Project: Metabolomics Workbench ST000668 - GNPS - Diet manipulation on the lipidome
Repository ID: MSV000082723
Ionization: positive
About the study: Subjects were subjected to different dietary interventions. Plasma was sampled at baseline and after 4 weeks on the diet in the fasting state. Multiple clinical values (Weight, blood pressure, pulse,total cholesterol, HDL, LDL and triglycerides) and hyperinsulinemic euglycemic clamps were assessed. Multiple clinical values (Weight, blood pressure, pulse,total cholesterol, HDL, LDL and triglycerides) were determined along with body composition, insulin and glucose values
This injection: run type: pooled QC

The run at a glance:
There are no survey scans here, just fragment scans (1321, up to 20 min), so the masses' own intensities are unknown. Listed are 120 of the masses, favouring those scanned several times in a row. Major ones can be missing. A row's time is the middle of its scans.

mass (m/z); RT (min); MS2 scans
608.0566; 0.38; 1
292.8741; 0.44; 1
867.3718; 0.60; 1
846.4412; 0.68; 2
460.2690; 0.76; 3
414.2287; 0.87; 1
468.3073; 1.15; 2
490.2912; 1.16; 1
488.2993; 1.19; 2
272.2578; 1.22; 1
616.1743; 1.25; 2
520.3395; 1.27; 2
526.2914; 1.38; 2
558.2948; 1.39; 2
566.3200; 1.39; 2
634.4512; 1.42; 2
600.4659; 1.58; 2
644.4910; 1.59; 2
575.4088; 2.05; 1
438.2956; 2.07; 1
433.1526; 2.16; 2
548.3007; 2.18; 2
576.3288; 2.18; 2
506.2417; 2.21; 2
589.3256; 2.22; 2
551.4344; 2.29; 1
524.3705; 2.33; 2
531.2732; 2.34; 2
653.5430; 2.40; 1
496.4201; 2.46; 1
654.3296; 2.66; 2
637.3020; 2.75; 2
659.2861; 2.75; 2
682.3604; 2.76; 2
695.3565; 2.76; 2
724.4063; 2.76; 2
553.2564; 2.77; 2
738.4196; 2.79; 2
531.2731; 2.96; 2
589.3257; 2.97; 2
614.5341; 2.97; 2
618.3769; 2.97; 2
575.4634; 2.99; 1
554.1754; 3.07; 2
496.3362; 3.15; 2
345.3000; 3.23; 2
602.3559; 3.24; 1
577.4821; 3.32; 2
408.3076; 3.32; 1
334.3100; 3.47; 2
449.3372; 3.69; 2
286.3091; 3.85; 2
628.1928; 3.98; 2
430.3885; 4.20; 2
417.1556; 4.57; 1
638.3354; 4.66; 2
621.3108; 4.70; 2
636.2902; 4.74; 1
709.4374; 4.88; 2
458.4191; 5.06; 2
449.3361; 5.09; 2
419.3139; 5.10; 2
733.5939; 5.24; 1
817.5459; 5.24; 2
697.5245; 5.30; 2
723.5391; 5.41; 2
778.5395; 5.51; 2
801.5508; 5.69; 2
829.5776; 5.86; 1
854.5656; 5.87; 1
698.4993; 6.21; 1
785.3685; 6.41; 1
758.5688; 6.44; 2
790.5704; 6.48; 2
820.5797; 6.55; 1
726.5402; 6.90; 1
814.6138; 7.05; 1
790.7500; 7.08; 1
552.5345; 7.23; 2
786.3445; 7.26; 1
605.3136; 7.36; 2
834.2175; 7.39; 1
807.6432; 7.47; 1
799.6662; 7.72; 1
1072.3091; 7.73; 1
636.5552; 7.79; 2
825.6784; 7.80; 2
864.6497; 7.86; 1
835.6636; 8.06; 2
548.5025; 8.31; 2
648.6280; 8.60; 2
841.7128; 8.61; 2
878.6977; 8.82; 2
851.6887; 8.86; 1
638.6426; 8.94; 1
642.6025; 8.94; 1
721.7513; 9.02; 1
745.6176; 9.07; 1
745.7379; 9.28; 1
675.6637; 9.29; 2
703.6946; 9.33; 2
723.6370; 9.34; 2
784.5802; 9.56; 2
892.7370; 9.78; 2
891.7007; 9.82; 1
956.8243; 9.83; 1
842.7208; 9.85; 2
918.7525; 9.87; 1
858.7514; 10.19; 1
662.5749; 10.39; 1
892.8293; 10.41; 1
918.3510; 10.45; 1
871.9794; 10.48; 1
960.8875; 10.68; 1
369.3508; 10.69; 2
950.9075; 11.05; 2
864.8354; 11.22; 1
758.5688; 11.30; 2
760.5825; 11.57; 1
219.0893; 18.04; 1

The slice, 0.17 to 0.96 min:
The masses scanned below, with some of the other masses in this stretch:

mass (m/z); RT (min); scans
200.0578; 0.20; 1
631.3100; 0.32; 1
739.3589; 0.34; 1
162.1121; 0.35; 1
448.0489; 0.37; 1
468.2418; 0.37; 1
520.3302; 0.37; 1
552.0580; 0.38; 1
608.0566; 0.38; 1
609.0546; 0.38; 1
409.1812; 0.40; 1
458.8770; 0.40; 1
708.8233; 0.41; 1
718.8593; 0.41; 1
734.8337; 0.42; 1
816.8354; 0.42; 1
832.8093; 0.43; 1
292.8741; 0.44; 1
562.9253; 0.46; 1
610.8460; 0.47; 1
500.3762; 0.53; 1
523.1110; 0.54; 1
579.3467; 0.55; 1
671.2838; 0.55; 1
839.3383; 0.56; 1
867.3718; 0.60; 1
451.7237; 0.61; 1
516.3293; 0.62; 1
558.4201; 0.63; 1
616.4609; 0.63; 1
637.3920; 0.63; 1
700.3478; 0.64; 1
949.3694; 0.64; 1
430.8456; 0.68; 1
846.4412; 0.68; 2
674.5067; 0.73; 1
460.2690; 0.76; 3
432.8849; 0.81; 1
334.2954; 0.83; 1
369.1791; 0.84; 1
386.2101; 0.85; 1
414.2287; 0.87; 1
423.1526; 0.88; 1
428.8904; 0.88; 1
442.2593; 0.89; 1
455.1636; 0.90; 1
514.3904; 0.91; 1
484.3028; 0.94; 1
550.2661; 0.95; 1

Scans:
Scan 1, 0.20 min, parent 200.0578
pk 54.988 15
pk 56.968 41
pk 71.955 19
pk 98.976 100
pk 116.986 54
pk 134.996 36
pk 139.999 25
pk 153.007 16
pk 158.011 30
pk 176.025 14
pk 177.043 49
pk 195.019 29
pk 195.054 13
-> Likely calcium adduct ion: CaC7H14NO3+.

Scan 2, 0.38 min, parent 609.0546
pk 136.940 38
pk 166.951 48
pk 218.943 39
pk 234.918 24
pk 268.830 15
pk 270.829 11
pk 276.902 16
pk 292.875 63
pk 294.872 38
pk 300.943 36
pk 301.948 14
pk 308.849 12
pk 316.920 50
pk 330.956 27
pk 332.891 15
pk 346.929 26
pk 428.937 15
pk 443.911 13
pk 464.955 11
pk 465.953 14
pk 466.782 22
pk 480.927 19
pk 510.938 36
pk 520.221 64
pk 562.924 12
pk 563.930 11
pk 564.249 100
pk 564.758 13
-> Reads as inorganic or metal-containing ion. This scan alone may not settle the call.

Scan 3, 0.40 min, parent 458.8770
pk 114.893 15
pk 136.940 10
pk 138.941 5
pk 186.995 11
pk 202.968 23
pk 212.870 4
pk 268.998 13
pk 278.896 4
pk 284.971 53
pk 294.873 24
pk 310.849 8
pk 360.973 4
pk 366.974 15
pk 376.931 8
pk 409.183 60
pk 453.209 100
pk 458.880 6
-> Reads as inorganic or metal-containing ion. This scan alone may not settle the call.

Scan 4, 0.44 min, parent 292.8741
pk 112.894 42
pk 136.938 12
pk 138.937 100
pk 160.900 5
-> Reads as inorganic or metal-containing ion.

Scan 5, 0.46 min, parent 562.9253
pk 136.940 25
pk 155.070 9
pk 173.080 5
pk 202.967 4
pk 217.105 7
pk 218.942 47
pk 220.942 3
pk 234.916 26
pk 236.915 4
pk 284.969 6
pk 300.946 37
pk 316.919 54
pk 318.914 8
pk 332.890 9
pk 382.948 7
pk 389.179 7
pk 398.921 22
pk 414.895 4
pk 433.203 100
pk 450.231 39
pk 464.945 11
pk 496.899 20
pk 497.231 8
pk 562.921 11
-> Reads as inorganic or metal-containing ion.

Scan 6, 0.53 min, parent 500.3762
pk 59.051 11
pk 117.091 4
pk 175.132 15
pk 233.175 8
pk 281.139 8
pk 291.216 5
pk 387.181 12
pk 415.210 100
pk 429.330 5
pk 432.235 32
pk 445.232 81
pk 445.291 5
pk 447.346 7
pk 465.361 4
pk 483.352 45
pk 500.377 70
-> Ion formula probably C24H54NO9+. This scan alone may not settle the call. Some main peaks are unassigned, so the spectrum may be mixed.

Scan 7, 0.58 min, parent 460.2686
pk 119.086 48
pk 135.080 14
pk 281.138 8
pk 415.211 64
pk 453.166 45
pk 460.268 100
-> Mass differences fit C2H7N to 415.211. Low-mass fragments fit 119.086 C9H11+.

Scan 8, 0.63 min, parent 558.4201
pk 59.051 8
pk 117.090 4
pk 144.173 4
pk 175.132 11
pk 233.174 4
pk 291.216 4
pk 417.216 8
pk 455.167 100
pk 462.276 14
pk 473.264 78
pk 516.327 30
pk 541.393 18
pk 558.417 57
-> Ion formula probably C27H60NO10+. This scan alone may not settle the call. Some main peaks are unassigned, so the spectrum may be mixed.

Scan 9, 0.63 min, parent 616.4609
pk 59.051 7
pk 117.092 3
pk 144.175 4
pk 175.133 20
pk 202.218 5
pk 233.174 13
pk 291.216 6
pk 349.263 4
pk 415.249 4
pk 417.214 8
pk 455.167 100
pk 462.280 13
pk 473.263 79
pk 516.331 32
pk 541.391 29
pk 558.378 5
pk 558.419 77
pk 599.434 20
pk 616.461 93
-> Ion formula probably C30H66NO11+. This scan alone may not settle the call.

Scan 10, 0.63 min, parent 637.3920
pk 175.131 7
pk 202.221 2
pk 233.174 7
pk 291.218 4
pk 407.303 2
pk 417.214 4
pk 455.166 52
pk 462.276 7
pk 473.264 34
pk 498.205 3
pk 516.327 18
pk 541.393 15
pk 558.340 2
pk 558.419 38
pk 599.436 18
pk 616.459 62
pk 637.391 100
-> Ion formula probably C30H62KO11+. This ion alone may not settle the call. Some main peaks are unassigned, so the spectrum may be mixed.

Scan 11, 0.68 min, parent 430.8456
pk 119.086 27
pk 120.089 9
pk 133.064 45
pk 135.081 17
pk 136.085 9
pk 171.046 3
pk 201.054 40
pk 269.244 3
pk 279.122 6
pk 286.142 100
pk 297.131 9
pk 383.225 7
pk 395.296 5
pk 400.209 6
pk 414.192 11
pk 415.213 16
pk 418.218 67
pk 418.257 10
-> Low-mass fragments fit 135.081 C9H11O+, 119.086 C9H11+.

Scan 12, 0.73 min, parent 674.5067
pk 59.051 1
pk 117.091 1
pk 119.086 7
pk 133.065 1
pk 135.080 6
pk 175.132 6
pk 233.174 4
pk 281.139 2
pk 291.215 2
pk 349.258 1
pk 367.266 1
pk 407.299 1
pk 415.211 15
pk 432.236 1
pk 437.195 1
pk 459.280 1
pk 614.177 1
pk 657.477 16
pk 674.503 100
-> Low-mass fragments fit 119.086 C9H11+. Tentative formulas, best first: C37H73NO7P+, score 0.33.

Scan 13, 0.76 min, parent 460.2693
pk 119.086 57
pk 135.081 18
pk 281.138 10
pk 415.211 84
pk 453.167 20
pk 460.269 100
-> Ion formula probably C26H38NO6+.
Assigned peaks:
- 119.086 C9H11+
- 135.081 C9H11O+
- 281.138 C15H21O5+
- 415.211 C24H31O6+
- 460.269 C26H38NO6+ (precursor)

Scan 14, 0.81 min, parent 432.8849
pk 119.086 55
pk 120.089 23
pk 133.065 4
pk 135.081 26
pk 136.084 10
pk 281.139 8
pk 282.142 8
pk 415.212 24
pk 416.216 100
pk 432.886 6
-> Low-mass fragments fit 135.081 C9H11O+, 119.086 C9H11+.

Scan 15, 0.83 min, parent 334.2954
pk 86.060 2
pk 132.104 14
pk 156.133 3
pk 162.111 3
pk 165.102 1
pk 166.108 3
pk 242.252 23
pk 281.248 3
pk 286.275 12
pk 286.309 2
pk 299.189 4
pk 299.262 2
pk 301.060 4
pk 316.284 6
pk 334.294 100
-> Ion formula probably C18H40NO4+. This scan alone may not settle the call.

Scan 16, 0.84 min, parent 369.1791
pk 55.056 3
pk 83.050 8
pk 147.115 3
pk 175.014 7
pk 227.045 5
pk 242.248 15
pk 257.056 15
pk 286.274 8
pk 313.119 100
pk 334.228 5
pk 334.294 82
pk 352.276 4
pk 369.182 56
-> C21H25N2O4+; most likely C21H24N2O4 as [M+H]+. No structure assigned.
Assigned peaks:
- 227.045 C12H7N2O3+
- 257.056 C13H9N2O4+
- 313.119 C17H17N2O4+
- 369.182 C21H25N2O4+ (precursor)

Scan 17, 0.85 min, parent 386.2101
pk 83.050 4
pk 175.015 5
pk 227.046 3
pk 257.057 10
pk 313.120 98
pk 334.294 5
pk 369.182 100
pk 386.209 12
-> Ion formula probably C19H33NO5P+.
Assigned peaks:
- 175.015 C6H8O4P+
- 257.057 C11H14O5P+
- 313.120 C15H22O5P+
- 369.182 C19H30O5P+
- 386.209 C19H33NO5P+ (precursor)

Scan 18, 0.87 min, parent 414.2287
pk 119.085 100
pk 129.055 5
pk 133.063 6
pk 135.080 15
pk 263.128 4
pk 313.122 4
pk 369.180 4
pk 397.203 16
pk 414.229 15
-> C24H32NO5+; most likely C24H28O5 as [M+NH4]+. No structure assigned.
Assigned peaks:
- 119.085 C9H11+
- 129.055 C6H9O3+
- 135.080 C9H11O+
- 397.203 C24H29O5+
- 414.229 C24H32NO5+ (precursor)

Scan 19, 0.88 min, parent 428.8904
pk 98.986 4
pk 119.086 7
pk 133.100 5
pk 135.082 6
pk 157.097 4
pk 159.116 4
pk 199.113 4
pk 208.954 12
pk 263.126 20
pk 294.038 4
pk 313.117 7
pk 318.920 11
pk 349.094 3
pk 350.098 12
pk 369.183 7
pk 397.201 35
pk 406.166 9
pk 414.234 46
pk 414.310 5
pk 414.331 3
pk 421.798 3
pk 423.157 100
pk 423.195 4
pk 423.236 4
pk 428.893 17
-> Ion formula probably C9H16Cl6O4P+. Some main peaks are unassigned, so the spectrum may be mixed.

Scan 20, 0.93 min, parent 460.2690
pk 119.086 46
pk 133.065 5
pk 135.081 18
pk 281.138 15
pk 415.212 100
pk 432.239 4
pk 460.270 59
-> Ion formula probably C26H38NO6+.
Assigned peaks:
- 119.086 C9H11+
- 133.065 C9H9O+
- 135.081 C9H11O+
- 281.138 C15H21O5+
- 415.212 C24H31O6+
- 460.270 C26H38NO6+ (precursor)

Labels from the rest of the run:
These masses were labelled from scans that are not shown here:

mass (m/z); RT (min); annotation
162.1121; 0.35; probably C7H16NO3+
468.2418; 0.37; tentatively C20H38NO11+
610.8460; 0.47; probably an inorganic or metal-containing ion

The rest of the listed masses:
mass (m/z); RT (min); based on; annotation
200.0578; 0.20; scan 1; probably a calcium adduct ion
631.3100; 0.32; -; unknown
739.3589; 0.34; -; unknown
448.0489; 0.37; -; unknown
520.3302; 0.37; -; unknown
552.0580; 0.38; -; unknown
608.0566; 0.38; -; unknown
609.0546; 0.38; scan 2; probably an inorganic or metal-containing ion
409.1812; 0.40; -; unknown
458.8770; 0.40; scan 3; probably an inorganic or metal-containing ion
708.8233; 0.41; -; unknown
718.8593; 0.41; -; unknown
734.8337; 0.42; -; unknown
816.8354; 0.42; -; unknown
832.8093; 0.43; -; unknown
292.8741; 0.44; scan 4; probably an inorganic or metal-containing ion
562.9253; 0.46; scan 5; probably an inorganic or metal-containing ion
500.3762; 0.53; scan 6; tentatively C24H54NO9+ (the spectrum may be mixed)
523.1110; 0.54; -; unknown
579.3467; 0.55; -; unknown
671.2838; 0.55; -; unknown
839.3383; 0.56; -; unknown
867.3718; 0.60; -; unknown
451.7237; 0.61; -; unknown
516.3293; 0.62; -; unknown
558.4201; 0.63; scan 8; tentatively C27H60NO10+ (the spectrum may be mixed)
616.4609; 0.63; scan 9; tentatively C30H66NO11+
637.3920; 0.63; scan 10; tentatively C30H62KO11+ (the spectrum may be mixed)
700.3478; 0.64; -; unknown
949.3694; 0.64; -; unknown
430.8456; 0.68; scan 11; unknown
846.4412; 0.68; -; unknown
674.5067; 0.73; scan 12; unknown
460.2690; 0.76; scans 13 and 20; tentatively C26H38NO6+
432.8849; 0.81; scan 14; unknown
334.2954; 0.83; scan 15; tentatively C18H40NO4+
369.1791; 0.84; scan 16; probably C21H24N2O4 [M+H]+
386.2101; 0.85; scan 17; tentatively C19H33NO5P+
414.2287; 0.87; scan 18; probably C24H28O5 [M+NH4]+
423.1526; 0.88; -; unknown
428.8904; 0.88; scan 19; tentatively C9H16Cl6O4P+ (the spectrum may be mixed)
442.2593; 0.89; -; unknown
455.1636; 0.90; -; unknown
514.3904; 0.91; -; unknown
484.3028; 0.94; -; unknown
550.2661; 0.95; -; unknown